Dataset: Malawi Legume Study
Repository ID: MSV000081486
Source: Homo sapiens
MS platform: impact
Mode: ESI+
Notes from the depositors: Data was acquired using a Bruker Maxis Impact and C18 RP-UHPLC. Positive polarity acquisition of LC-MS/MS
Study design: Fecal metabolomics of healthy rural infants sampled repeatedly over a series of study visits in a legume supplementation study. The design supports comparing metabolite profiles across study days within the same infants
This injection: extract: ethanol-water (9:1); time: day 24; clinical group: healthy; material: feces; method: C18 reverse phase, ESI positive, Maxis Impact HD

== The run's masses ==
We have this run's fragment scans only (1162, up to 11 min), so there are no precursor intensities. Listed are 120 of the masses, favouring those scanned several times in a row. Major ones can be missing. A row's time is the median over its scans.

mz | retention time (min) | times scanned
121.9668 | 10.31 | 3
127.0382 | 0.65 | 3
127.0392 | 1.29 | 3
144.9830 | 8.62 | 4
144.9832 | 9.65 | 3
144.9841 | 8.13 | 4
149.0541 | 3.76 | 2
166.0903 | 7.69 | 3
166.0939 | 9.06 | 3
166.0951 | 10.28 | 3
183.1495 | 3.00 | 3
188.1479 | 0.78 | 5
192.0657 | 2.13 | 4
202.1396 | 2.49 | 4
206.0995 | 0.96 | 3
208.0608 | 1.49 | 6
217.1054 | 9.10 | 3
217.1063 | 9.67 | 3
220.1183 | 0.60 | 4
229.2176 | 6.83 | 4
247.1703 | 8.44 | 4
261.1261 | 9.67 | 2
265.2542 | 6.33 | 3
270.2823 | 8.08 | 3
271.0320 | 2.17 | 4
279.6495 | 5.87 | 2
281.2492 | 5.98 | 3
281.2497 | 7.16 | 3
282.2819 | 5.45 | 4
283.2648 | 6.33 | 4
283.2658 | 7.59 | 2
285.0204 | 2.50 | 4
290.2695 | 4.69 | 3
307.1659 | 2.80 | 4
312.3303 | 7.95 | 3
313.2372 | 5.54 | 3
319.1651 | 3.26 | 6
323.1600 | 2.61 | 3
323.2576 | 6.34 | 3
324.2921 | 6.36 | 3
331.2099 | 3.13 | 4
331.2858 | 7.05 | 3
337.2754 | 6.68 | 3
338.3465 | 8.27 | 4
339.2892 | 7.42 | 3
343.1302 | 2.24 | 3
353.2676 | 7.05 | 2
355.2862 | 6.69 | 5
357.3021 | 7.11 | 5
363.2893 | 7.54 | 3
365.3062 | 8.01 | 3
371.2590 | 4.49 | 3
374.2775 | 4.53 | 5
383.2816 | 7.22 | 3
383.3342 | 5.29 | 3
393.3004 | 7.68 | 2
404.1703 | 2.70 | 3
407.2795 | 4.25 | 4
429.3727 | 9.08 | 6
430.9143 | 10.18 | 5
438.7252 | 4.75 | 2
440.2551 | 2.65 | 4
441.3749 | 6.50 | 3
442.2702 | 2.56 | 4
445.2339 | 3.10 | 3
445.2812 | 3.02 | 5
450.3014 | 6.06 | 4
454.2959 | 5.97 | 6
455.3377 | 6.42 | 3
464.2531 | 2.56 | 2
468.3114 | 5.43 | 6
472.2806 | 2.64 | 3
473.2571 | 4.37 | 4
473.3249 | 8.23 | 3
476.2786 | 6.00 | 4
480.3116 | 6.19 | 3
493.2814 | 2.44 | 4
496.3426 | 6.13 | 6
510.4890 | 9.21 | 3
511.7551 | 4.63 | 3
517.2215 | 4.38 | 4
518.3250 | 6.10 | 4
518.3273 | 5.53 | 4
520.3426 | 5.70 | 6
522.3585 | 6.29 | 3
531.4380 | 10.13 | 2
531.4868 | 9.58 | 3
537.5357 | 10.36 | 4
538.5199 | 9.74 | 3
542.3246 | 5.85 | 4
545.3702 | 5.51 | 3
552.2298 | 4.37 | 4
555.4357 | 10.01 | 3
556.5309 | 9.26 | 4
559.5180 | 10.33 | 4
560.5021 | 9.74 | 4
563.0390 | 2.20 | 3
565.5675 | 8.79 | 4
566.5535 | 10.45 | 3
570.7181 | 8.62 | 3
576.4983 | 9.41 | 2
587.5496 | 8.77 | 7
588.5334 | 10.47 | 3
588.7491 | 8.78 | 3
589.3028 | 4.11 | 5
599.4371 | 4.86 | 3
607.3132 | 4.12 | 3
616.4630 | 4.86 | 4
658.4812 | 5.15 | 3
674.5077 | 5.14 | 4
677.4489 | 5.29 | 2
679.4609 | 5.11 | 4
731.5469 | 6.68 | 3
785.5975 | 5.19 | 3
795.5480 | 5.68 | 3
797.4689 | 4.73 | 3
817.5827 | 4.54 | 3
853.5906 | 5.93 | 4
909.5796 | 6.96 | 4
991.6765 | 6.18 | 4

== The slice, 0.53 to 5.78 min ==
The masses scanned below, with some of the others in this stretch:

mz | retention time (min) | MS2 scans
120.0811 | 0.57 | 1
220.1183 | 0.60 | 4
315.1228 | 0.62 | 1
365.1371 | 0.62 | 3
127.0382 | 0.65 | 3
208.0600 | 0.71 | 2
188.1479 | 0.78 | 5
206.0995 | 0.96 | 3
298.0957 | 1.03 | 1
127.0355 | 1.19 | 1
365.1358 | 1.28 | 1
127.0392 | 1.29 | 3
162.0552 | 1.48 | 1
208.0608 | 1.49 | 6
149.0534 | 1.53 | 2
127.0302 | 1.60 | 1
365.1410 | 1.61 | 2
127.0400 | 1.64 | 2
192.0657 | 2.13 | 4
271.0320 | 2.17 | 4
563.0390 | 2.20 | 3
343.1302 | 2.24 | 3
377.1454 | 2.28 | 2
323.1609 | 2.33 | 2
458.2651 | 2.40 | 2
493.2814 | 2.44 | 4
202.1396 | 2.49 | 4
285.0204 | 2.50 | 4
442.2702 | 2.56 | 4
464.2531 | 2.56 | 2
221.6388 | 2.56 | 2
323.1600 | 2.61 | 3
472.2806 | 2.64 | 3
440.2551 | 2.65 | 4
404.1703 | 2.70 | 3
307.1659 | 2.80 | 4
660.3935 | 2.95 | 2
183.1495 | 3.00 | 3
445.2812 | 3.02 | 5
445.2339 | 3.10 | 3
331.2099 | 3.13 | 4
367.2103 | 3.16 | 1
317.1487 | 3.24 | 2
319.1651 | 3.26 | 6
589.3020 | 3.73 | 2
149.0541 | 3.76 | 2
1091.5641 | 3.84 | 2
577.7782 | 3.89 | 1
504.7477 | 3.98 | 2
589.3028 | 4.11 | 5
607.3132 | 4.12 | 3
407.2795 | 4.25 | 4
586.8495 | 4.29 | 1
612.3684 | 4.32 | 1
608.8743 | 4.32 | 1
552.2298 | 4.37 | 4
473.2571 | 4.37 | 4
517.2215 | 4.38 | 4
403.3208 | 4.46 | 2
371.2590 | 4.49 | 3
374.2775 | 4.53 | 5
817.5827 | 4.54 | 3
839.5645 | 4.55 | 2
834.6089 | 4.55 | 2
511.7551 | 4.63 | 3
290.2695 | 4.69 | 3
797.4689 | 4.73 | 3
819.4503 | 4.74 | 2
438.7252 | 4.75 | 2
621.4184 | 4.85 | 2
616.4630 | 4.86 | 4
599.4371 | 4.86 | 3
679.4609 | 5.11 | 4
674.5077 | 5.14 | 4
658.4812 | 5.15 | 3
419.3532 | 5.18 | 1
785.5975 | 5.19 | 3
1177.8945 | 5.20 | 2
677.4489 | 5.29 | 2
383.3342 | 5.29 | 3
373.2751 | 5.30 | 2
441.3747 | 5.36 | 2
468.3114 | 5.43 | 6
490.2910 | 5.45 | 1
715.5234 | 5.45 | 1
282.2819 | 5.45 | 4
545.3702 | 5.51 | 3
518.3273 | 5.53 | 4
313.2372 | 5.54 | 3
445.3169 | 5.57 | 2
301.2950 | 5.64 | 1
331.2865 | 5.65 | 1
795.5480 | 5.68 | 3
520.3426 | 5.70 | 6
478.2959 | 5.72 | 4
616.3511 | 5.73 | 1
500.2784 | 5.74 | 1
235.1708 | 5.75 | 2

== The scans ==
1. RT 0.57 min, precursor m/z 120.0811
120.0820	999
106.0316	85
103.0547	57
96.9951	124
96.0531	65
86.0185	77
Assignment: The ion is C8H10N+. A better scan would help confirm this.

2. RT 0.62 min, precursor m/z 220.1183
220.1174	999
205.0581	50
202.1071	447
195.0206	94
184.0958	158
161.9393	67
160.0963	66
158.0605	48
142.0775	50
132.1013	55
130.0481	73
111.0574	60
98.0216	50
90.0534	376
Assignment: Tentatively pantothenic acid, CC(C)(CO)C(O)C(=O)NCCC(=O)O (C9H17NO5, [M+H]+).
Chance of each structure for C9H17NO5 [M+H]+:
  pantothenic acid, CC(C)(CO)C(O)C(=O)NCCC(=O)O (58%)
  none of these (42%)
Annotated peaks:
  90.0534: C3H8NO2+ (C6H10O3 lost)
  132.1013: C6H14NO2+ (C3H4O3 lost)
  160.0963: C7H14NO3+ (C2H4O2 lost)
  184.0958: C9H14NO3+ (2 H2O lost)
  202.1071: C9H16NO4+ (H2O lost)
  220.1174: precursor

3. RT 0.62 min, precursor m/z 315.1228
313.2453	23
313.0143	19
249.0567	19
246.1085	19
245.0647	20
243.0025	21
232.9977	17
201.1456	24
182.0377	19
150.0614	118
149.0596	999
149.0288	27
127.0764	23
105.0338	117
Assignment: [M+H]+ of C18H18O5, probably Diethylene glycol dibenzoate, O=C(OCCOCCOC(=O)c1ccccc1)c1ccccc1. A better scan would help confirm this.
Chance of each structure for C18H18O5 [M+H]+:
  Diethylene glycol dibenzoate, O=C(OCCOCCOC(=O)c1ccccc1)c1ccccc1 (87%)
  none of these (13%)
Annotated peaks:
  105.0338: C7H5O+ benzoyl
  149.0596: C9H9O2+ (piece *CCOC(=O)c1ccccc1)

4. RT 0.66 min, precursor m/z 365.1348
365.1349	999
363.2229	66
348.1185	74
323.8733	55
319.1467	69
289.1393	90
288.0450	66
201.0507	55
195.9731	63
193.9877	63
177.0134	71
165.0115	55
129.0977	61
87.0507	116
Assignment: Ion formula probably C20H22NaO5+. This ion alone may not settle the call.

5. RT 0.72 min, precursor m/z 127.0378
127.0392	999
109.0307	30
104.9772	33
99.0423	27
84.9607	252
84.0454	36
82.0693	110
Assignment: Reads as inorganic or metal-containing ion. A better scan would help confirm this.

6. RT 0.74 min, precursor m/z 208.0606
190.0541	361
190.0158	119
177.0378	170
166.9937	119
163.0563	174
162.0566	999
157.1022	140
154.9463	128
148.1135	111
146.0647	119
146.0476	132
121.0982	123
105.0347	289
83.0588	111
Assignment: Ion formula probably C10H10NO4+.

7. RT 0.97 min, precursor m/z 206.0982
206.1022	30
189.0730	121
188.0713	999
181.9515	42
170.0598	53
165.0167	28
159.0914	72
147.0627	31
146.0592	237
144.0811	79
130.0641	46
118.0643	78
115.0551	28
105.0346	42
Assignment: Ion formula probably C15H12N+. Possibly formed in the source. Some main peaks are unassigned, so the spectrum may be mixed.

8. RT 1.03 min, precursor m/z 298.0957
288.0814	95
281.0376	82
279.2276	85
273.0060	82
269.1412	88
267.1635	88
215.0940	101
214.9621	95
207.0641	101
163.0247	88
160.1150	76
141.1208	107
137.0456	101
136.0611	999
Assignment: Tentatively 5'-methylthioadenosine, CSCC1OC(n2cnc3c(N)ncnc32)C(O)C1O (C11H15N5O3S, [M+H]+). A better scan would help confirm this.
Chance of each structure for C11H15N5O3S [M+H]+:
  5'-methylthioadenosine, CSCC1OC(n2cnc3c(N)ncnc32)C(O)C1O (68%)
  none of these (32%)
Annotated peaks:
  136.0611: C5H6N5+ (C6H10O3S lost)
  137.0456: C5H5N4O+ (C6H11NO2S lost)
  215.0940: C11H11N4O+

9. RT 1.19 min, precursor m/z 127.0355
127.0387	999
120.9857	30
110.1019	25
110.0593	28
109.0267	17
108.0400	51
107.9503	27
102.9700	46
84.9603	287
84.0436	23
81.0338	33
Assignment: Reads as inorganic or metal-containing ion. A better scan would help confirm this.

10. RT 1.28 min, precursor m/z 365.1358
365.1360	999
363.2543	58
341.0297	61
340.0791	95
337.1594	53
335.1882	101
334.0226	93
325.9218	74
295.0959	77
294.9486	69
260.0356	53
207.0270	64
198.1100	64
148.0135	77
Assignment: Ion formula probably C20H22NaO5+. This ion alone may not settle the call.

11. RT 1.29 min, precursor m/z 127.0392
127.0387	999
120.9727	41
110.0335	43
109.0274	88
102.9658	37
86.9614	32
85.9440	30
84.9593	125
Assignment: Ion formula probably C6H7O3+.

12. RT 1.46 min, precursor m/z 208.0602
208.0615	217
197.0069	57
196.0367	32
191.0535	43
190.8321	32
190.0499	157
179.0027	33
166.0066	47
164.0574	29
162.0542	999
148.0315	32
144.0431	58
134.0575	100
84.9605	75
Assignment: Likely formula C10H9NO4 ([M+H]+, ion C10H10NO4+). A better scan would help confirm this.
Annotated peaks:
  144.0431: C9H6NO+ (CH2O2 + H2O lost)
  162.0542: C9H8NO2+ (CH2O2 lost)
  190.0499: C10H8NO3+ (H2O lost)
  208.0615: precursor

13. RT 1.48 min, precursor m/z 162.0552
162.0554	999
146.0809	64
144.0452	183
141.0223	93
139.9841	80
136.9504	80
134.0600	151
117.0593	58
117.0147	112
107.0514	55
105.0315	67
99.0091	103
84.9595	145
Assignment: The ion is C9H8NO2+. Possibly formed in the source.

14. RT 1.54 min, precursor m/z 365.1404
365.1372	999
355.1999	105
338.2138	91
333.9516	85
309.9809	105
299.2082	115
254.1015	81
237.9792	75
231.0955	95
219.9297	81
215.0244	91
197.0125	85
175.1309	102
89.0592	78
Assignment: The ion is C20H22NaO5+. This ion alone may not settle the call.

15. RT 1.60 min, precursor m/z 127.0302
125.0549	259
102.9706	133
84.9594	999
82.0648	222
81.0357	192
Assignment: Reads as inorganic or metal-containing ion. A better scan would help confirm this.

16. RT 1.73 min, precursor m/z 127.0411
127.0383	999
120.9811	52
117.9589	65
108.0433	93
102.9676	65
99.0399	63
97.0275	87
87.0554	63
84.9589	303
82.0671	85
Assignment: Ion formula probably C6H7O3+. A better scan would help confirm this.

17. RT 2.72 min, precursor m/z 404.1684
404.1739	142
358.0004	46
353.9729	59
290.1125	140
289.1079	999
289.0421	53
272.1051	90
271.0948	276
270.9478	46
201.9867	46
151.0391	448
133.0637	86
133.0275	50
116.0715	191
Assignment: Ion formula probably C21H26NO7+. A better scan would help confirm this.
Annotated peaks:
  116.0715: C5H10NO2+
  133.0275: C8H5O2+
  133.0637: C9H9O+
  151.0391: C8H7O3+
  271.0948: C16H15O4+ (C5H11NO3 lost)
  289.1079: C16H17O5+ (C5H9NO2 lost)
  404.1739: precursor

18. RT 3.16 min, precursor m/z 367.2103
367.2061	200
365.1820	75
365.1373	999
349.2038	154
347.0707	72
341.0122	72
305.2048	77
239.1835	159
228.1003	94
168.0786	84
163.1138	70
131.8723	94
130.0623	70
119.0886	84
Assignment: The ion is C20H31O6+. A better scan would help confirm this.

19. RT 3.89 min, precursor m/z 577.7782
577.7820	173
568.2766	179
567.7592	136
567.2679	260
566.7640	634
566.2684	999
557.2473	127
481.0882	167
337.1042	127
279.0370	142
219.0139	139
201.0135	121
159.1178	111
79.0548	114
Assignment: Low-mass fragments fit 159.1178 C12H15+, 79.0548 C6H7+. No confident formula. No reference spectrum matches.

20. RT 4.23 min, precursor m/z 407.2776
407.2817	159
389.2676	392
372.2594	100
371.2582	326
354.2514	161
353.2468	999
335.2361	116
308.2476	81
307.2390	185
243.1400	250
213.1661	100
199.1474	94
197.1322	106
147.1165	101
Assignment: Level 3: C24H38O5 | [M+H]+ | 3-alpha-7-beta-12-keto or isomer | CC(CCC(=O)O)C1CCC2C3C(O)CC4CC(O)CCC4(C)C3CC(=O)C12C. Compound class: Steroids and steroid derivatives.
Annotated peaks:
  147.1165: C11H15+
  197.1322: C15H17+
  199.1474: C15H19+
  213.1661: C16H21+ (C8H18O5 lost)
  335.2361: C24H31O+
  353.2468: C24H33O2+ (3 H2O lost)
  371.2582: C24H35O3+ (2 H2O lost)
  389.2676: C24H37O4+ (H2O lost)
  407.2817: precursor

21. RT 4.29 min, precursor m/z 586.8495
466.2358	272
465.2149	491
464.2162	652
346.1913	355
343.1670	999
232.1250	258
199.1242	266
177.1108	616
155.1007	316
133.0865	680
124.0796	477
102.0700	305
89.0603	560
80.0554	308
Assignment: Low-mass fragments fit 89.0603 C4H9O2+. Commonly read as 89.0603 (polyethylene glycol unit), though other structures fit. No confident formula. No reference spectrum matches.

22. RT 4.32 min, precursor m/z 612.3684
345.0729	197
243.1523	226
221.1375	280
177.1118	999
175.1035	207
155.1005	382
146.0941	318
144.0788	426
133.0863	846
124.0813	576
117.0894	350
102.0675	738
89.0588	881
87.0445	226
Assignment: Low-mass fragments fit 89.0588 C4H9O2+, 87.0445 C4H7O2+. Commonly read as 89.0588 (polyethylene glycol unit), though other structures fit. No confident formula. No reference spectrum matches.

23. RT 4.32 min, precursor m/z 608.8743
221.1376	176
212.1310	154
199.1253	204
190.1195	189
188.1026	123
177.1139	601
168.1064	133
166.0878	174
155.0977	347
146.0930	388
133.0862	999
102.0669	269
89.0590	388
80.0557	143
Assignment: Low-mass fragments fit 89.0590 C4H9O2+. Commonly read as 89.0590 (polyethylene glycol unit), though other structures fit. No confident formula. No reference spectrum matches.

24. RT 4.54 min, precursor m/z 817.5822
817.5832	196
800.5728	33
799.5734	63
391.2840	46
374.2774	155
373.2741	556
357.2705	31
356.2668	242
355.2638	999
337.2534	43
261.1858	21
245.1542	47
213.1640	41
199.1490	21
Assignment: Ion formula probably C48H81O10+.
Annotated peaks:
  213.1640: C16H21+
  245.1542: C16H21O2+
  337.2534: C24H33O+
  355.2638: C24H35O2+
  373.2741: C24H37O3+
  391.2840: C24H39O4+
  799.5734: C48H79O9+ (H2O lost)
  817.5832: precursor

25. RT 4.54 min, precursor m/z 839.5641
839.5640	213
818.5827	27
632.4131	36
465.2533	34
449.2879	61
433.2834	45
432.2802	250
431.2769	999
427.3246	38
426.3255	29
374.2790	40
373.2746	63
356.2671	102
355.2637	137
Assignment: The ion is C48H80NaO10+. Class: Steroids and steroid derivatives.

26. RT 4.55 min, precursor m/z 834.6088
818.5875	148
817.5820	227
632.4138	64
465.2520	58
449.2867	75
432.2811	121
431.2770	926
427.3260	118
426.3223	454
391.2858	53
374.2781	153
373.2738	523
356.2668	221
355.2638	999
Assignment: The ion is C48H84NO10+. Class: Steroids and steroid derivatives.
Annotated peaks:
  355.2638: C24H35O2+
  373.2738: C24H37O3+
  391.2858: C24H39O4+
  426.3223: C24H44NO5+
  465.2520: C25H37O8+
  632.4138: C36H58NO8+
  817.5820: C48H81O10+ (NH3 lost)
  818.5875: C47H80NO10+ (CH4 lost)

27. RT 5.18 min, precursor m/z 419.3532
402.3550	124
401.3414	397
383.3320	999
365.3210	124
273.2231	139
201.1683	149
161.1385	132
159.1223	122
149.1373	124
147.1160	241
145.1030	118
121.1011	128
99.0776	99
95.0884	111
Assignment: The ion is C27H47O3+. Class: Steroids and steroid derivatives.
Chance of each structure for C27H46O3 [M+H]+:
  CC(C)C(=O)CCC(C)C1CCC2C3CC(O)C4CC(O)CCC4(C)C3CCC12C (15%)
  CCC1C(O)C2C3CCC(C(C)CCC(C)=O)C3(C)CCC2C2(C)CCC(O)CC12 (8%)
  20,22-dihydroxycholesterol, CC(C)CCC(O)C(C)(O)C1CCC2C3CC=C4CC(O)CCC4(C)C3CCC21C (3%)
  cholestan-6-oxo-3,5-diol (LMST01010126), CC(C)CCCC(C)C1CCC2C3CC(=O)C4(O)CC(O)CCC4(C)C3CCC12C (3%)
  none of these (71%)
Annotated peaks:
  121.1011: C9H13+
  145.1030: C11H13+
  147.1160: C11H15+
  273.2231: C19H29O+ (C8H18O2 lost)
  365.3210: C27H41+ (3 H2O lost)
  383.3320: C27H43O+ (2 H2O lost)
  401.3414: C27H45O2+ (H2O lost)

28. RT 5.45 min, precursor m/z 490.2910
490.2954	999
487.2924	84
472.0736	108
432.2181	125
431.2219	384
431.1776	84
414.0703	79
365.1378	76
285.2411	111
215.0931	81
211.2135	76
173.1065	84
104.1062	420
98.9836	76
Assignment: Tentatively the lipid LPC 14:0 (C22H46NO7P, [M+Na]+).

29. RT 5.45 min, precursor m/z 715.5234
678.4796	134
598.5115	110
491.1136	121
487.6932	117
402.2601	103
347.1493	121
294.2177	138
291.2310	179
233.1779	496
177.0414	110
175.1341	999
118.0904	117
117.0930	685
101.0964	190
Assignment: Ion formula probably C36H75O13+.
Annotated peaks:
  101.0964: C6H13O+
  117.0930: C6H13O2+
  175.1341: C9H19O3+
  177.0414: C6H9O6+
  233.1779: C12H25O4+
  291.2310: C19H31O2+

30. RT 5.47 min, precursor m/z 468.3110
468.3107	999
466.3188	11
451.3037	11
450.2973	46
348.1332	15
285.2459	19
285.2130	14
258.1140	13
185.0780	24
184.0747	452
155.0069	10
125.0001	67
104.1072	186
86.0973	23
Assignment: Appears at about the same time as scan 28, and the two masses fit one molecule, C22H46NO7P, as [M+Na]+ there and [M+H]+ here. LPC 14:0, C22H46NO7P, [M+H]+; lysophosphatidylcholine by its class-specific fragments. Branching and the place of the chain on the backbone are not determined.
Annotated peaks:
  86.0973: C5H12N+
  104.1072: C5H14NO+
  125.0001: C2H6O4P+
  450.2973: C22H45NO6P+ (H2O lost)
  468.3107: precursor

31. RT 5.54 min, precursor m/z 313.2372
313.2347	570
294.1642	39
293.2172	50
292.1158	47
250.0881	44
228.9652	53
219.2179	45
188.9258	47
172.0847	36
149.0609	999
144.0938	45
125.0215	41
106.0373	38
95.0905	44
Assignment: Ion formula probably C18H33O4+. A better scan would help confirm this.
Annotated peaks:
  149.0609: C9H9O2+
  313.2347: precursor

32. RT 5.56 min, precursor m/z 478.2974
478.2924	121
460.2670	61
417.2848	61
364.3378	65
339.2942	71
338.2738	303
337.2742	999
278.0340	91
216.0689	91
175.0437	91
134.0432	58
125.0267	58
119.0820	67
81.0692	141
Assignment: Level 3: LPE 18:2 | C23H44NO7P | [M+H]+.
Annotated peaks:
  81.0692: C6H9+
  337.2742: C21H37O3+ (C2H8NO4P lost)
  339.2942: C21H39O3+ (C2H6NO4P lost)
  478.2924: precursor

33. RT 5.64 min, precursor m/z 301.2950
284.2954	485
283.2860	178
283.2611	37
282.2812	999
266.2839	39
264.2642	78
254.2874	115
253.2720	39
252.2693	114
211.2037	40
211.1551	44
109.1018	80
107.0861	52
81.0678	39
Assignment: Ion formula probably C18H38NO2+. The selected precursor is its M+1 isotope peak.

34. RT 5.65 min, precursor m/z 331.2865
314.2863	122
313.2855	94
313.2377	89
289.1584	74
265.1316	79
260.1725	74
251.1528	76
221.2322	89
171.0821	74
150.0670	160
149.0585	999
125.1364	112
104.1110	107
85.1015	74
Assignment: The ion is C19H39O4+. A better scan would help confirm this.

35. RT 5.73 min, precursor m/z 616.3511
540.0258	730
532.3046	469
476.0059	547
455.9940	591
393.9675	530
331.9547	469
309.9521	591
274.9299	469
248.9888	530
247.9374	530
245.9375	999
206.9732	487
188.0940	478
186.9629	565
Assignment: Ion formula probably C27H55NO12P+. A better scan would help confirm this.

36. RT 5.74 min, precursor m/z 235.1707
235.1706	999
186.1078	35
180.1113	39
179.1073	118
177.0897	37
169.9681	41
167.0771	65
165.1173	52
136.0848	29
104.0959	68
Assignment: Likely formula C15H22O2 ([M+H]+, ion C15H23O2+).

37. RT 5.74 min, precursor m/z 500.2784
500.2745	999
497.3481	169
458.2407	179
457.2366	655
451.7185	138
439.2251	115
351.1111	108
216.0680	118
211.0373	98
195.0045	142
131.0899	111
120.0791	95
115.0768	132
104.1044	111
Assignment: Appears at about the same time as scan 32, and the two masses fit one molecule, C23H44NO7P, as [M+H]+ there and [M+Na]+ here. Tentatively the lipid LPE 18:2 (C23H44NO7P, [M+Na]+). A better scan would help confirm this.
Annotated peaks:
  115.0768: C6H11O2+
  120.0791: C6H11NNa+
  439.2251: C21H37NaO6P+ (C2H7NO lost)
  457.2366: C21H39NaO7P+ (C2H5N lost)
  500.2745: precursor

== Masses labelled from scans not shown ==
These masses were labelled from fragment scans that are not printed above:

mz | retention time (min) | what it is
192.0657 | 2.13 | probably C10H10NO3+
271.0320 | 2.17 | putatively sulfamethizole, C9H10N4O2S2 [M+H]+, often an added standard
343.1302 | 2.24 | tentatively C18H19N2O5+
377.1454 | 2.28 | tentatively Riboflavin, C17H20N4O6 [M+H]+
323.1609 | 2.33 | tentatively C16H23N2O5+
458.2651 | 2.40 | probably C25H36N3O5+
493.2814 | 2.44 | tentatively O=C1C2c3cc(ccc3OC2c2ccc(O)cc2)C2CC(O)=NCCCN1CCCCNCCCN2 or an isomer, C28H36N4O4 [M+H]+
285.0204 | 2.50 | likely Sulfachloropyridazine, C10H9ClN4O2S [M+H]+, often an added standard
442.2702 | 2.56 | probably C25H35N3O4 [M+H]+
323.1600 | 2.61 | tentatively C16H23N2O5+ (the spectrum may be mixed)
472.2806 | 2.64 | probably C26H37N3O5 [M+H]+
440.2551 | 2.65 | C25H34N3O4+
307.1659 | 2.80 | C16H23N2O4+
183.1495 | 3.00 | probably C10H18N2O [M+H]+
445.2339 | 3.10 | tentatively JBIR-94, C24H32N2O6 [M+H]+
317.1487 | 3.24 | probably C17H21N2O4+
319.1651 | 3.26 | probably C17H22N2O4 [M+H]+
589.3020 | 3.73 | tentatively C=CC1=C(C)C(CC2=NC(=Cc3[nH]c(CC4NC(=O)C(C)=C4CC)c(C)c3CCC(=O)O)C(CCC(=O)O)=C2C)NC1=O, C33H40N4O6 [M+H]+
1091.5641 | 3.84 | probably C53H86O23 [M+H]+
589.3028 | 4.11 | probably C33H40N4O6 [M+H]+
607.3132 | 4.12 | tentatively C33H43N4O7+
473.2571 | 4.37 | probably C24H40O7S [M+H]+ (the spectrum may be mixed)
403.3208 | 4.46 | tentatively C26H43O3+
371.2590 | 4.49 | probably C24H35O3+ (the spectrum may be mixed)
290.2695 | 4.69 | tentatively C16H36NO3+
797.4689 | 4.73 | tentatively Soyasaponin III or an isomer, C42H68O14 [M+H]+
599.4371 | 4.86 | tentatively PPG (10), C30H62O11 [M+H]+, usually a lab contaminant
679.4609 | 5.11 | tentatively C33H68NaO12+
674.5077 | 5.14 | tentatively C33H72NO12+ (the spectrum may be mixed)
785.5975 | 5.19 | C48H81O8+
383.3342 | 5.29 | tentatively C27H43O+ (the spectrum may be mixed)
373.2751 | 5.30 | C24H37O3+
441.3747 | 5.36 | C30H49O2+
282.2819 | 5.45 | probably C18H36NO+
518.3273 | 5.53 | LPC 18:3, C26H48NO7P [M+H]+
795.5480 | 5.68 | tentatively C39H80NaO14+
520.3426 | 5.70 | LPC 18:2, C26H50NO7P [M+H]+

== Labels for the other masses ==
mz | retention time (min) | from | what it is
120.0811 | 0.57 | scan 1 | probably C8H10N+
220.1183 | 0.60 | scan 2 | tentatively pantothenic acid, C9H17NO5 [M+H]+
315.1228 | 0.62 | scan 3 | likely Diethylene glycol dibenzoate, C18H18O5 [M+H]+, usually a lab contaminant
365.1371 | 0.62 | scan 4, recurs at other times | tentatively C20H22NaO5+ (perhaps background, or a peak's tail)
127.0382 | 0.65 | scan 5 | probably an inorganic or metal-containing ion
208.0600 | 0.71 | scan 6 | tentatively C10H10NO4+
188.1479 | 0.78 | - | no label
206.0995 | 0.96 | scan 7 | tentatively C15H12N+ (the spectrum may be mixed)
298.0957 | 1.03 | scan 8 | tentatively 5'-methylthioadenosine, C11H15N5O3S [M+H]+
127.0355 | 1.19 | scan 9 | probably an inorganic or metal-containing ion
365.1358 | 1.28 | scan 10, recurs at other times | tentatively C20H22NaO5+ (perhaps background, or a peak's tail)
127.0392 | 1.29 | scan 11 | tentatively C6H7O3+
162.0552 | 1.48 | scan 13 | probably C9H8NO2+
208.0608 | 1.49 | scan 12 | probably C10H9NO4 [M+H]+
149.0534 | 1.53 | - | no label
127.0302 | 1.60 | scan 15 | probably an inorganic or metal-containing ion
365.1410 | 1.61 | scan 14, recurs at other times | probably C20H22NaO5+ (perhaps background, or a peak's tail)
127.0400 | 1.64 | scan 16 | tentatively C6H7O3+
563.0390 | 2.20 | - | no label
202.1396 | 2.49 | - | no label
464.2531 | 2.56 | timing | probably [M+Na]+ of the molecule that gives 442.2702 (C25H35N3O4)
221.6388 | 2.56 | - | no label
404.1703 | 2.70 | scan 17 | tentatively C21H26NO7+
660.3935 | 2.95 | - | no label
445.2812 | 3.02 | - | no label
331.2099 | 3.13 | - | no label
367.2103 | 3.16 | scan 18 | probably C20H31O6+
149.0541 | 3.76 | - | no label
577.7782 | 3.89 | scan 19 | no label
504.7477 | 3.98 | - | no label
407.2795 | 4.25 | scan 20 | tentatively 3-alpha-7-beta-12-keto or an isomer, C24H38O5 [M+H]+
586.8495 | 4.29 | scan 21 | no label
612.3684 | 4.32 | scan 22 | no label
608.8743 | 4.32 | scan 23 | no label
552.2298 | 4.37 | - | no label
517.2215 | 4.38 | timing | probably [M+2Na-H]+ of the molecule that gives 473.2571 (C24H40O7S)
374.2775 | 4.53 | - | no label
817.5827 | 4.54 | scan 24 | tentatively C48H81O10+
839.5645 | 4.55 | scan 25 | C48H80NaO10+
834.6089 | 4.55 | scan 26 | C48H84NO10+
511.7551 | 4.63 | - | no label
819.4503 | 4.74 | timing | probably [M+Na]+ of the molecule that gives 797.4689 (tentatively Soyasaponin III or an isomer)
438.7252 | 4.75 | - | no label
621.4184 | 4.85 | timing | probably [M+Na]+ of the molecule that gives 599.4371 (tentatively PPG (10)), usually a lab contaminant
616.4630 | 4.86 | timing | probably [M+NH4]+ of the molecule that gives 599.4371 (tentatively PPG (10)), usually a lab contaminant
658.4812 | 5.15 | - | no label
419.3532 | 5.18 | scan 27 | C27H47O3+
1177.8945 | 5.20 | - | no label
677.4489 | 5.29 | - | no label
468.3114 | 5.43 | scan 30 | LPC 14:0, C22H46NO7P [M+H]+
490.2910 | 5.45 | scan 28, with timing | probably [M+Na]+ of the molecule that gives 468.3114 (LPC 14:0)
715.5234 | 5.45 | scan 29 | tentatively C36H75O13+
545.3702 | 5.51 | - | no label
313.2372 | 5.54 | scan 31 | tentatively C18H33O4+
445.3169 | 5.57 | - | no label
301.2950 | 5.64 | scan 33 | perhaps an isotope peak of C18H38NO2+
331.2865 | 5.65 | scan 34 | probably C19H39O4+
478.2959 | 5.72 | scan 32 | LPE 18:2, C23H44NO7P [M+H]+
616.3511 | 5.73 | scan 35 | tentatively C27H55NO12P+
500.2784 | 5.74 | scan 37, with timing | probably [M+Na]+ of the molecule that gives 478.2959 (LPE 18:2)
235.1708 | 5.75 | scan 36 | probably C15H22O2 [M+H]+

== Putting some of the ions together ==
- At 2.56 min, 2 masses probably come from one molecule, C25H35N3O4: 442.2702 [M+H]+ and 464.2531 [M+Na]+.
- At 4.37 min, 2 masses probably come from one molecule, C24H40O7S: 473.2571 [M+H]+ and 517.2215 [M+2Na-H]+.
- At 4.73 min, 2 masses probably come from one molecule, tentatively Soyasaponin III or an isomer (C42H68O14): 797.4689 [M+H]+ and 819.4503 [M+Na]+.
- At 4.86 min, 3 masses probably come from one molecule, tentatively PPG (10) (C30H62O11), usually a lab contaminant: 599.4371 [M+H]+, 621.4184 [M+Na]+ and 616.4630 [M+NH4]+.
- At 5.43 min, 2 masses probably come from one molecule, LPC 14:0 (C22H46NO7P): 468.3114 [M+H]+ and 490.2910 [M+Na]+.
- At 5.72 min, 2 masses probably come from one molecule, LPE 18:2 (C23H44NO7P): 478.2959 [M+H]+ and 500.2784 [M+Na]+.